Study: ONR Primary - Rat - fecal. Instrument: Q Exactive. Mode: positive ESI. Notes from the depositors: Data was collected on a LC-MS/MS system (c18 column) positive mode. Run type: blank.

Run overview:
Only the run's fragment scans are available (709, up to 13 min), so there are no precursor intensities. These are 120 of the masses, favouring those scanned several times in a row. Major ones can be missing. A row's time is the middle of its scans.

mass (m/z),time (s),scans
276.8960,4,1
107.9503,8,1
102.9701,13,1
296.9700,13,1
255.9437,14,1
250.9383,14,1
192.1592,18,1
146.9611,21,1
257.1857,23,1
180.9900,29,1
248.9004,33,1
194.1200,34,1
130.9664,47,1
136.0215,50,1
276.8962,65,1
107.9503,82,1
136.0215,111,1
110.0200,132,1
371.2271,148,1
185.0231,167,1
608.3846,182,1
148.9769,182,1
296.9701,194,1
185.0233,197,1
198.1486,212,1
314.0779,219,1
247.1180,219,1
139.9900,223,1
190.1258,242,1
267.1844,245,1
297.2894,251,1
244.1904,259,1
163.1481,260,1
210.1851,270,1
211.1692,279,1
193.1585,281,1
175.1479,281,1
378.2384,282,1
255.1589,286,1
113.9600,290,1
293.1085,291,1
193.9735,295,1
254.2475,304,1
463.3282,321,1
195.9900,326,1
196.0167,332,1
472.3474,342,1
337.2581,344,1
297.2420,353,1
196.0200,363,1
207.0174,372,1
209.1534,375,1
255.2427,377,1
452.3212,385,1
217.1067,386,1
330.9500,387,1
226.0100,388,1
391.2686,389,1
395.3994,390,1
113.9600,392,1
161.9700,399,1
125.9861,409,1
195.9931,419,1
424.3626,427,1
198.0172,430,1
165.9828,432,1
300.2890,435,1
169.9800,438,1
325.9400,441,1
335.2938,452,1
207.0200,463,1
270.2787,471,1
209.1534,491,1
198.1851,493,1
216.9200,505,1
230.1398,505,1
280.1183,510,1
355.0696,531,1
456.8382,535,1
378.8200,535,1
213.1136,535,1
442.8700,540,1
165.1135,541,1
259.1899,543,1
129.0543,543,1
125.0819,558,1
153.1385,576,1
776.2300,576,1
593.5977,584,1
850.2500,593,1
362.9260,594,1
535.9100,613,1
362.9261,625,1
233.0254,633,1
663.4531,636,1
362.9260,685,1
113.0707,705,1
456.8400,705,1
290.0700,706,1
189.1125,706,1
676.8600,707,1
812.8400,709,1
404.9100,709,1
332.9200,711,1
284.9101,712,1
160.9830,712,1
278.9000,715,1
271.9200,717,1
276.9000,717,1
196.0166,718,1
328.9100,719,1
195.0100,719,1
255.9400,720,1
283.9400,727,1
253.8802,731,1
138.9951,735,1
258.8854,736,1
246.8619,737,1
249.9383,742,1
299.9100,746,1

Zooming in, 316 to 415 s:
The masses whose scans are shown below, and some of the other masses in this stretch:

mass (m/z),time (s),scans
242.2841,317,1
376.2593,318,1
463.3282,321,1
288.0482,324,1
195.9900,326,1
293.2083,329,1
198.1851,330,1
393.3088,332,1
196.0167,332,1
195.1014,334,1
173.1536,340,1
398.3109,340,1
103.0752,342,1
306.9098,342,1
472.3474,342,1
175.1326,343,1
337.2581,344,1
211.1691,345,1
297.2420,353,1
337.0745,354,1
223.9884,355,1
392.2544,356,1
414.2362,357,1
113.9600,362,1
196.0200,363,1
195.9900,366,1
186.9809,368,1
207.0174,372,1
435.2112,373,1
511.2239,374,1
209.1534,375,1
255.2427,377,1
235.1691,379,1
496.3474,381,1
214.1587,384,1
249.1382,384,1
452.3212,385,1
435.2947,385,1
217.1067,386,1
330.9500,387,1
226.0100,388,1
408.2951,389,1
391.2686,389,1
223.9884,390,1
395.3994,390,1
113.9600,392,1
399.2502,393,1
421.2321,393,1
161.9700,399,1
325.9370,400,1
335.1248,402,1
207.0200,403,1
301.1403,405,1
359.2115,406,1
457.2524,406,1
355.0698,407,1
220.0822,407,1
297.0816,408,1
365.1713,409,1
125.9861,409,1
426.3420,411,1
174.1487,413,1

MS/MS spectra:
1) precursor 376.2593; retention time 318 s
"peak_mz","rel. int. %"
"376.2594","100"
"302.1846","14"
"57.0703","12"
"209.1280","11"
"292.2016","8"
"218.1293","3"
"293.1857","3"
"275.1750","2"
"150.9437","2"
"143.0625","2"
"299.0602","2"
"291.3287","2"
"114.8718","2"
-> Composition C21H34N3O3+; not identified further. Likely class: Benzene and substituted derivatives.
Annotated peaks:
m/z 376.2594 C21H34N3O3+ (precursor)
m/z 293.1857 C16H25N2O3+ (C5H9N lost)
m/z 292.2016 C16H26N3O2+ (C5H8O lost)
m/z 275.1750 C16H23N2O2+ (C5H11NO lost)
m/z 218.1293 C12H16N3O+ (C9H18O2 lost)
m/z 209.1280 C11H17N2O2+ (C10H17NO lost)
m/z 57.0703 C4H9+

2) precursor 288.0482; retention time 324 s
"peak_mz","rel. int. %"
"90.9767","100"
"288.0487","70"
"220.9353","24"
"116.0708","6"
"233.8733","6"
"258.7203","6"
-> Best ion formula, uncertain: C8H19NO4PS2+.

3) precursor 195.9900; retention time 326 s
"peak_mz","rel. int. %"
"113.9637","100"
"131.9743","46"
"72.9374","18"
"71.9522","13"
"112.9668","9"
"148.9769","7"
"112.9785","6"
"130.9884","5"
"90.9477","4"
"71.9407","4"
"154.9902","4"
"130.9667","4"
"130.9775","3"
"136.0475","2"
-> Likely inorganic or metal-containing ion.

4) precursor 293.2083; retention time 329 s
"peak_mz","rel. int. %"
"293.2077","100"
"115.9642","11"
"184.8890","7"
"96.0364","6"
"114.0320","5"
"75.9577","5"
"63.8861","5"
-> Best ion formula, uncertain: C16H30NaO3+. Another ion of the same compound would help confirm this.

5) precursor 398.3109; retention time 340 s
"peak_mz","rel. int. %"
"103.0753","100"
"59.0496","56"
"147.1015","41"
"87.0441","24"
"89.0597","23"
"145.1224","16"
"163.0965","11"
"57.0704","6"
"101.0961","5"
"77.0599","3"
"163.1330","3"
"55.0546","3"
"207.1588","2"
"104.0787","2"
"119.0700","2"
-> Likely formula C19H40O7 ([M+NH4]+, ion C19H44NO7+). Likely class: Organooxygen compounds.
Annotated peaks:
m/z 163.0965 C7H15O4+
m/z 147.1015 C7H15O3+
m/z 145.1224 C8H17O2+
m/z 103.0753 C5H11O2+
m/z 101.0961 C6H13O+
m/z 89.0597 C4H9O2+
m/z 87.0441 C4H7O2+
m/z 59.0496 C3H7O+
m/z 57.0704 C4H9+

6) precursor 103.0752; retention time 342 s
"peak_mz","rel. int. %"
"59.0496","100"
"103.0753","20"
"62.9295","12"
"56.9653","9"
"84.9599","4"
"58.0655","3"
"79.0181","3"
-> Likely formula C5H10O2 ([M+H]+, ion C5H11O2+).
Annotated peaks:
m/z 103.0753 C5H11O2+ (precursor)
m/z 59.0496 C3H7O+ (C2H4O lost)

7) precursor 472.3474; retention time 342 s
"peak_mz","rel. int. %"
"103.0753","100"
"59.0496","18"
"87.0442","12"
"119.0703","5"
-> No formula scored well. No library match.

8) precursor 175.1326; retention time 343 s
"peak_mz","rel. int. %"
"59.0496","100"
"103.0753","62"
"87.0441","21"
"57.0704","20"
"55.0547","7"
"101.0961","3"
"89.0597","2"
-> Composition C9H19O3+; not identified further.
Annotated peaks:
m/z 103.0753 C5H11O2+ (C4H8O lost)
m/z 87.0441 C4H7O2+ (C5H12O lost)
m/z 59.0496 C3H7O+ (C6H12O2 lost)
m/z 57.0704 C4H9+ (C5H10O3 lost)
m/z 55.0547 C4H7+ (C5H12O3 lost)

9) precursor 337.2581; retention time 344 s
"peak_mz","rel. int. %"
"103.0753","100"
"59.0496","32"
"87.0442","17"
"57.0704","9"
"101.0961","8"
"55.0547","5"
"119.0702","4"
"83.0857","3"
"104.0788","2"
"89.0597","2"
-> Likely formula C17H36O6 ([M+H]+, ion C17H37O6+). Likely class: Organooxygen compounds.
Annotated peaks:
m/z 119.0702 C5H11O3+
m/z 103.0753 C5H11O2+
m/z 101.0961 C6H13O+
m/z 87.0442 C4H7O2+
m/z 59.0496 C3H7O+
m/z 57.0704 C4H9+
m/z 55.0547 C4H7+
Candidates for C17H36O6 [M+H]+, with the chance of each:
CCCCOCCOCCOCOCCOCCOCCCC 0.47
CC(C)COCCOCCOCOCCOCCOCC(C)C 0.12
other 0.41

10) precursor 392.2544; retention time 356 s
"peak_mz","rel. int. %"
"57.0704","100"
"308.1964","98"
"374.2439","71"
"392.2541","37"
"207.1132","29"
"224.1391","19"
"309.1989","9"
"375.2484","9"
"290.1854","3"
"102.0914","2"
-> Likely formula C21H33N3O4 ([M+H]+, ion C21H34N3O4+).
Annotated peaks:
m/z 392.2541 C21H34N3O4+ (precursor)
m/z 374.2439 C21H32N3O3+ (H2O lost)
m/z 308.1964 C16H26N3O3+ (C5H8O lost)
m/z 224.1391 C11H18N3O2+ (C10H16O2 lost)
m/z 207.1132 C11H15N2O2+ (C10H19NO2 lost)
m/z 57.0704 C4H9+
Candidates for C21H33N3O4 [M+H]+, with the chance of each:
CC(C)(C)C(=O)Nc1cc(NC(=O)C(C)(C)C)c(O)c(NC(=O)C(C)(C)C)c1 (in silico) 0.19
other 0.81

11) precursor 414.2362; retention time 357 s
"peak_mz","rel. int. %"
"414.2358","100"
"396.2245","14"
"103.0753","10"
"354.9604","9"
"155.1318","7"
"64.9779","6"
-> Appears at about the same time as scan 10, and together they fit one molecule, C21H33N3O4, as [M+H]+ there and [M+Na]+ here. The ion is then C21H33N3NaO4+.
Annotated peaks:
m/z 414.2358 C21H33N3NaO4+ (precursor)
m/z 396.2245 C21H31N3NaO3+ (H2O lost)
m/z 103.0753 C5H11O2+

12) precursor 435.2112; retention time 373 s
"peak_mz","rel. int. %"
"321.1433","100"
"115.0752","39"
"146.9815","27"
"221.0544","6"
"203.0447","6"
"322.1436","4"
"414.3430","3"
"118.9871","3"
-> Likely formula C18H37O8P ([M+Na]+, ion C18H37NaO8P+). Likely class: Organic phosphoric acids and derivatives.
Annotated peaks:
m/z 321.1433 C12H27NaO6P+ (C6H10O2 lost)
m/z 221.0544 C6H15NaO5P+
m/z 203.0447 C6H13NaO4P+
m/z 146.9815 C2H5NaO4P+
m/z 115.0752 C6H11O2+
Candidates for C18H37O8P [M+Na]+, with the chance of each:
bis(2-butoxyethyl) 2-(4-oxobutoxy)ethyl phosphate, CCCCOCCOP(=O)(OCCOCCCC)OCCOCCCC=O 0.11
CCCCOCCOP(=O)(OCCOCCCC)OCCOC(=O)CCC (in silico) 0.08
CCCCOCCOP(=O)(OCCOCCCC)OCCOC(=O)C(C)C (in silico) 0.03
other 0.78

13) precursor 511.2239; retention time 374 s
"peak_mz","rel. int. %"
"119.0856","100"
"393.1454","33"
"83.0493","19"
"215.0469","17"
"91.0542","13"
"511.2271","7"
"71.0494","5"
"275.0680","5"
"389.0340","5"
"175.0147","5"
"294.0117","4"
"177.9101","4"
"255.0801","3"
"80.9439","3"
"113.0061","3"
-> Best ion formula, uncertain: C29H36O6P+.
Annotated peaks:
m/z 511.2271 C29H36O6P+ (precursor)
m/z 393.1454 C20H26O6P+ (C9H10 lost)
m/z 275.0680 C11H16O6P+
m/z 215.0469 C9H12O4P+
m/z 175.0147 C6H8O4P+
m/z 119.0856 C9H11+
m/z 91.0542 C7H7+
m/z 83.0493 C5H7O+
m/z 71.0494 C4H7O+
Candidates for C29H35O6P [M+H]+, with the chance of each:
CC(C)(c1ccccc1)c1ccc(OP2(=O)OCC(CO)(CO)CO2)c(C(C)(C)c2ccccc2)c1 (in silico) 0.10
other 0.90

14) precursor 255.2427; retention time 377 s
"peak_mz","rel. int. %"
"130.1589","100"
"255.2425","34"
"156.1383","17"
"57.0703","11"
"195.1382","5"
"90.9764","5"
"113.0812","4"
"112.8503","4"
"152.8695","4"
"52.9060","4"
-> Likely formula C15H30N2O ([M+H]+, ion C15H31N2O+). Likely class: Organic carbonic acids and derivatives.
Annotated peaks:
m/z 255.2425 C15H31N2O+ (precursor)
m/z 156.1383 C9H18NO+ (C6H13N lost)
m/z 130.1589 C8H20N+ (C7H11NO lost)
m/z 57.0703 C4H9+ (C11H22N2O lost)
Candidates for C15H30N2O [M+H]+, with the chance of each:
1,1-dibutyl-3-cyclohexylurea, CCCCN(CCCC)C(=O)NC1CCCCC1 0.32
3-cyclohexyl-1,1-bis(2-methylpropyl)urea, CC(C)CN(CC(C)C)C(=O)NC1CCCCC1 0.17
other 0.51

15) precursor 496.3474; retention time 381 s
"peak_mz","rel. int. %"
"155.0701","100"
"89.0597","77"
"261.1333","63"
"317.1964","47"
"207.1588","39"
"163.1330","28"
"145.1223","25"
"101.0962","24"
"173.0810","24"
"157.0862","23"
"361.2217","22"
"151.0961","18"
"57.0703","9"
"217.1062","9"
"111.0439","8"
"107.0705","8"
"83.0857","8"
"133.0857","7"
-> Likely formula C24H46O9 ([M+NH4]+, ion C24H50NO9+).
Annotated peaks:
m/z 261.1333 C12H21O6+
m/z 217.1062 C10H17O5+
m/z 207.1588 C10H23O4+
m/z 173.0810 C8H13O4+
m/z 163.1330 C8H19O3+
m/z 157.0862 C8H13O3+
m/z 155.0701 C8H11O3+
m/z 151.0961 C6H15O4+
m/z 145.1223 C8H17O2+
m/z 133.0857 C6H13O3+
m/z 111.0439 C6H7O2+
m/z 107.0705 C4H11O3+
m/z 101.0962 C6H13O+
m/z 89.0597 C4H9O2+
m/z 83.0857 C6H11+
m/z 57.0703 C4H9+
Candidates for C24H46O9 [M+NH4]+, with the chance of each:
CCCCOCCOCCOCCOC(=O)CCCCC(=O)OCCOCCOCCCC (in silico) 0.22
other 0.78

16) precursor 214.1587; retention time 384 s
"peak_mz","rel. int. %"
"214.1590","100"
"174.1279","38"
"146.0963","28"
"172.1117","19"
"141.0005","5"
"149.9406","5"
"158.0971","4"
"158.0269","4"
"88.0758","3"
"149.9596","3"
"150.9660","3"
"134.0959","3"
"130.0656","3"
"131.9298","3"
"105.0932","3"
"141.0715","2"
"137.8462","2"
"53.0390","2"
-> Composition C15H20N+; not identified further.
Annotated peaks:
m/z 214.1590 C15H20N+ (precursor)
m/z 174.1279 C12H16N+ (C3H4 lost)
m/z 172.1117 C12H14N+ (C3H6 lost)
m/z 158.0971 C11H12N+ (C4H8 lost)
m/z 146.0963 C10H12N+ (C5H8 lost)
m/z 134.0959 C9H12N+ (C6H8 lost)
m/z 130.0656 C9H8N+ (C6H12 lost)
m/z 53.0390 C4H5+ (C11H15N lost)

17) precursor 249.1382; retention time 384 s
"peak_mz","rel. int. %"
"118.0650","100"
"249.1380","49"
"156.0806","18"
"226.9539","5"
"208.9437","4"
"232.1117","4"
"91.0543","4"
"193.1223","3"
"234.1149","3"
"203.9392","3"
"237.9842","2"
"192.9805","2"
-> Composition C17H17N2+; not identified further.
Annotated peaks:
m/z 249.1380 C17H17N2+ (precursor)
m/z 156.0806 C11H10N+ (C6H7N lost)
m/z 118.0650 C8H8N+ (C9H9N lost)

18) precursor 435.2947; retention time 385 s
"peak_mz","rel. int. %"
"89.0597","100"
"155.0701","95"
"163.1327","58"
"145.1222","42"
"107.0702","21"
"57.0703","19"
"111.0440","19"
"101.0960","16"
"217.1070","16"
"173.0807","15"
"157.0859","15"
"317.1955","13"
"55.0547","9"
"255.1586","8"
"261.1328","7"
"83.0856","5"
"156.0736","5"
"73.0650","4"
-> C22H42O8, seen as [M+H]+. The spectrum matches Bis[2-(2-butoxyethoxy)ethyl] hexandioate, O(CCCC)CCOCCOC(=O)CCCCC(=O)OCCOCCOCCCC (MSI level 2).
Annotated peaks:
m/z 317.1955 C16H29O6+ (*CCOC(=O)CCCCC(=O)OCCOCCOCCCC)
m/z 261.1328 C12H21O6+ (C10H22O2 lost)
m/z 217.1070 C10H17O5+
m/z 173.0807 C8H13O4+
m/z 163.1327 C8H19O3+ (*OCCOCCOCCCC)
m/z 157.0859 C8H13O3+
m/z 155.0701 C8H11O3+
m/z 145.1222 C8H17O2+ (*CCOCCOCCCC)
m/z 111.0440 C6H7O2+
m/z 107.0702 C4H11O3+
m/z 101.0960 C6H13O+ (*CCOCCCC)
m/z 89.0597 C4H9O2+
m/z 83.0856 C6H11+
m/z 73.0650 C4H9O+ (*OCCCC)
m/z 57.0703 C4H9+ (*CCCC)
m/z 55.0547 C4H7+

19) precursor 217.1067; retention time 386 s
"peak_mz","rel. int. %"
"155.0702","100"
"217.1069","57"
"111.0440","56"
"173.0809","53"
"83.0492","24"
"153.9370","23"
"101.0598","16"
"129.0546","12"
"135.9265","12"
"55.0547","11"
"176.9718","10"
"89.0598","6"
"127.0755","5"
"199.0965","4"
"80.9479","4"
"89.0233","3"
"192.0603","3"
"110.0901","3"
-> Composition C10H17O5+; not identified further.
Annotated peaks:
m/z 217.1069 C10H17O5+ (precursor)
m/z 199.0965 C10H15O4+ (H2O lost)
m/z 173.0809 C8H13O4+ (C2H4O lost)
m/z 155.0702 C8H11O3+ (C2H6O2 lost)
m/z 129.0546 C6H9O3+ (C4H8O2 lost)
m/z 127.0755 C7H11O2+ (C3H6O3 lost)
m/z 111.0440 C6H7O2+ (C4H10O3 lost)
m/z 101.0598 C5H9O2+ (C5H8O3 lost)
m/z 89.0598 C4H9O2+ (C6H8O3 lost)
m/z 83.0492 C5H7O+ (C5H10O4 lost)
m/z 55.0547 C4H7+ (C6H10O5 lost)

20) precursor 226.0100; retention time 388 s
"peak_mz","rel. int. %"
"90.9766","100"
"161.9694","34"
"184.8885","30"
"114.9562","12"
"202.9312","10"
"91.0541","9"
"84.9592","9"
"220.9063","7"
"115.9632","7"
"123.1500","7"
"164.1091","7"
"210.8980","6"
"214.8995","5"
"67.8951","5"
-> Likely inorganic or metal-containing ion.

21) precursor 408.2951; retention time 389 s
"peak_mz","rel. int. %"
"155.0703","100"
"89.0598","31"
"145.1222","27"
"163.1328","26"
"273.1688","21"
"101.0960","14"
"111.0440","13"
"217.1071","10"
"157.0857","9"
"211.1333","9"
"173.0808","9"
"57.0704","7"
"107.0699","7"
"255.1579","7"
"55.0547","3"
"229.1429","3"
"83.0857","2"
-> Likely formula C20H38O7 ([M+NH4]+, ion C20H42NO7+).
Annotated peaks:
m/z 217.1071 C10H17O5+
m/z 211.1333 C12H19O3+
m/z 173.0808 C8H13O4+
m/z 163.1328 C8H19O3+
m/z 157.0857 C8H13O3+
m/z 155.0703 C8H11O3+
m/z 145.1222 C8H17O2+
m/z 111.0440 C6H7O2+
m/z 107.0699 C4H11O3+
m/z 101.0960 C6H13O+
m/z 89.0598 C4H9O2+
m/z 57.0704 C4H9+
Candidates for C20H38O7 [M+NH4]+, with the chance of each:
CCCCOCCOCCOC(=O)CCCCC(=O)OCCOCCCC (in silico) 0.20
other 0.80

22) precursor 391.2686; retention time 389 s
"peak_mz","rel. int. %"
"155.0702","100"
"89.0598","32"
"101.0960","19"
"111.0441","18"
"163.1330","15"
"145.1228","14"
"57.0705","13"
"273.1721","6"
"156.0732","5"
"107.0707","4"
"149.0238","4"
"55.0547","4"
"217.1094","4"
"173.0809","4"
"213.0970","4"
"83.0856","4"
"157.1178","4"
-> Appears at about the same time as scan 21, and together they fit one molecule, C20H38O7, as [M+NH4]+ there and [M+H]+ here. The ion is then C20H39O7+.
Annotated peaks:
m/z 163.1330 C8H19O3+
m/z 155.0702 C8H11O3+
m/z 149.0238 C8H5O3+
m/z 145.1228 C8H17O2+
m/z 111.0441 C6H7O2+
m/z 107.0707 C4H11O3+
m/z 101.0960 C6H13O+
m/z 89.0598 C4H9O2+
m/z 57.0705 C4H9+
m/z 55.0547 C4H7+
Candidates for C20H38O7 [M+H]+, with the chance of each:
CCCCOCCOCCOC(=O)CCCCC(=O)OCCOCCCC (in silico) 0.18
other 0.82

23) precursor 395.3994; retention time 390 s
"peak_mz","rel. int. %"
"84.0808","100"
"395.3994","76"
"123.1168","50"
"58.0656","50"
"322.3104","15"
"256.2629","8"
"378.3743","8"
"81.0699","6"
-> Likely N-(2,2,6,6-tetramethylpiperidin-4-yl)hexadecanamide, CCCCCCCCCCCCCCCC(=O)NC1CC(C)(C)NC(C)(C)C1 or a close isomer (C25H50N2O, [M+H]+). Likely class: Fatty Acyls.
Annotated peaks:
m/z 395.3994 C25H51N2O+ (precursor)
m/z 378.3743 C25H48NO+ (NH3 lost)
m/z 322.3104 C21H40NO+ (C4H11N lost)
m/z 256.2629 C16H34NO+ (C9H17N lost)
m/z 123.1168 C9H15+
m/z 84.0808 C5H10N+
m/z 81.0699 C6H9+
m/z 58.0656 C3H8N+

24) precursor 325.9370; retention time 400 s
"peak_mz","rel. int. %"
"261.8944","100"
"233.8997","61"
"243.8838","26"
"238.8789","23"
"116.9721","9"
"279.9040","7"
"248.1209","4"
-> Likely inorganic or metal-containing ion.

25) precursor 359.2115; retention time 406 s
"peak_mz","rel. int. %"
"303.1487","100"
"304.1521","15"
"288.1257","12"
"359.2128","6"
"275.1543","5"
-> Composition C24H27N2O+; not identified further.
Annotated peaks:
m/z 359.2128 C24H27N2O+ (precursor)
m/z 303.1487 C20H19N2O+ (C4H8 lost)
m/z 288.1257 C19H16N2O+•
m/z 275.1543 C19H19N2+ (C5H8O lost)

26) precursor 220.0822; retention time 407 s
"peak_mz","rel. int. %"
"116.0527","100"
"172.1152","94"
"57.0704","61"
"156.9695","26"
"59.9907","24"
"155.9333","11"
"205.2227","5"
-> Ranked ion formulas (unconfirmed): C9H18NOS2+ 0.82. The first would be C9H17NOS2 as [M+H]+. If C9H18NOS2+: fragments: 172.1152 C9H18NS+, 116.0527 C5H10NS+, 59.9907 CH2NS+, 57.0704 C4H9+. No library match.

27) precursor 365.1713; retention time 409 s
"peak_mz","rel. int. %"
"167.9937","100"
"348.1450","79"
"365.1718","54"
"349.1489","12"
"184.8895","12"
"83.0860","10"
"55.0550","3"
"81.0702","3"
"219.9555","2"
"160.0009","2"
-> Best formula C19H28N2OS2 as [M+H]+; not identified further.
Annotated peaks:
m/z 365.1718 C19H29N2OS2+ (precursor)
m/z 348.1450 C19H26NOS2+ (NH3 lost)
m/z 167.9937 C7H6NS2+ (C12H23NO lost)
m/z 83.0860 C6H11+

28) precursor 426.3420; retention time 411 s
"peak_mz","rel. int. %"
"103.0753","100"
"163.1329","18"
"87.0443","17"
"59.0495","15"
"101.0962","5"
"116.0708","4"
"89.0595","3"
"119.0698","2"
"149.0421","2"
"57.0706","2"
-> No formula scored well. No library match.

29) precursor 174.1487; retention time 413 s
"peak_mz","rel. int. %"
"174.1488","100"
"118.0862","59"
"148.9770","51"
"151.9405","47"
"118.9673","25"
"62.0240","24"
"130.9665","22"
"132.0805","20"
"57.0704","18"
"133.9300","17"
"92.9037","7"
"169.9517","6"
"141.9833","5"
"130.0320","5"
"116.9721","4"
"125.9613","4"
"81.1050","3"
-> Likely formula C9H19NO2 ([M+H]+, ion C9H20NO2+).

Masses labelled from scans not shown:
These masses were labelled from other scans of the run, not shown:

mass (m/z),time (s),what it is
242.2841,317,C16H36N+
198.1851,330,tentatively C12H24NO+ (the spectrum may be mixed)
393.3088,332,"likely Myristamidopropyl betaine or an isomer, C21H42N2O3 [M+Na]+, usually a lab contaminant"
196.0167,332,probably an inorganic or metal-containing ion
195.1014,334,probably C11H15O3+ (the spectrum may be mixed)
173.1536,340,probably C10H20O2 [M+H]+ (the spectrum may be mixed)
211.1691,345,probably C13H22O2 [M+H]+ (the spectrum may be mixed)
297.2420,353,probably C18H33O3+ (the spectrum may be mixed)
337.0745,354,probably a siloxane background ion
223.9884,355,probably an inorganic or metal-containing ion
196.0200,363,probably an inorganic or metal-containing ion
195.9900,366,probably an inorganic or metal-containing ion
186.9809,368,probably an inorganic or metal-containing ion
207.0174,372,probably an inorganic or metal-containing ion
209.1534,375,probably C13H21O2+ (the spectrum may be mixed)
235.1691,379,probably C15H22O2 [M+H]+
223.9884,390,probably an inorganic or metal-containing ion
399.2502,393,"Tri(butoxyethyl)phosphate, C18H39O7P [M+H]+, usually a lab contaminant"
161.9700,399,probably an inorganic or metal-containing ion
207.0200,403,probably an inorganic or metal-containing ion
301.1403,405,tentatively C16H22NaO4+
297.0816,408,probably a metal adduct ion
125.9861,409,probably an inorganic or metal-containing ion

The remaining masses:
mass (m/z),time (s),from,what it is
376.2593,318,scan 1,C21H34N3O3+
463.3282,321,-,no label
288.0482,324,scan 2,tentatively C8H19NO4PS2+
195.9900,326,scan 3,probably an inorganic or metal-containing ion
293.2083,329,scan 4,tentatively C16H30NaO3+
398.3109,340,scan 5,probably C19H40O7 [M+NH4]+
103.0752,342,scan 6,probably C5H10O2 [M+H]+
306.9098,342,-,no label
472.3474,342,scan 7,no label
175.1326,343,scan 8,C9H19O3+
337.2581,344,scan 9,probably C17H36O6 [M+H]+
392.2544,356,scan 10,probably C21H33N3O4 [M+H]+
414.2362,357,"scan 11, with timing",probably [M+Na]+ of the molecule that gives 392.2544 (C21H33N3O4)
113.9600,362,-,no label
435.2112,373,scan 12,probably C18H37O8P [M+Na]+
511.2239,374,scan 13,tentatively C29H36O6P+
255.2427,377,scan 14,probably C15H30N2O [M+H]+
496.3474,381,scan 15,probably C24H46O9 [M+NH4]+
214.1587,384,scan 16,C15H20N+
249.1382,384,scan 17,C17H17N2+
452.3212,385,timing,"probably [M+NH4]+ of the molecule that gives 435.2947 (putatively Bis[2-(2-butoxyethoxy)ethyl] hexandioate), usually a lab contaminant"
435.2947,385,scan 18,"putatively Bis[2-(2-butoxyethoxy)ethyl] hexandioate, C22H42O8 [M+H]+, usually a lab contaminant"
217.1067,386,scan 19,C10H17O5+
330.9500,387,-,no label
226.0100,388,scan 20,probably an inorganic or metal-containing ion
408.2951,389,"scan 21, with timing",probably [M+NH4]+ of the molecule that gives 391.2686 (C20H38O7)
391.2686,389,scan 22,probably C20H38O7 [M+H]+
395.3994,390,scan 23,"likely N-(2,2,6,6-tetramethylpiperidin-4-yl)hexadecanamide or an isomer, C25H50N2O [M+H]+, usually a lab contaminant"
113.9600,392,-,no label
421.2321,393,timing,"probably [M+Na]+ of the molecule that gives 399.2502 (Tri(butoxyethyl)phosphate), usually a lab contaminant"
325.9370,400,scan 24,probably an inorganic or metal-containing ion
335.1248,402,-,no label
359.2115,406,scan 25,C24H27N2O+
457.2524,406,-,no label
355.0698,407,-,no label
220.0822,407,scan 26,no label
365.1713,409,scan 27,probably C19H28N2OS2 [M+H]+
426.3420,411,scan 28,no label
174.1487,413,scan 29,probably C9H19NO2 [M+H]+

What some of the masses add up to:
- At 356 s, 2 masses probably come from one molecule, C21H33N3O4: 392.2544 [M+H]+ and 414.2362 [M+Na]+.
- At 385 s, 2 masses probably come from one molecule, putatively Bis[2-(2-butoxyethoxy)ethyl] hexandioate (C22H42O8), usually a lab contaminant: 435.2947 [M+H]+ and 452.3212 [M+NH4]+.
- At 389 s, 2 masses probably come from one molecule, C20H38O7: 391.2686 [M+H]+ and 408.2951 [M+NH4]+.
- At 393 s, 2 masses probably come from one molecule, Tri(butoxyethyl)phosphate (C18H39O7P), usually a lab contaminant: 399.2502 [M+H]+ and 421.2321 [M+Na]+.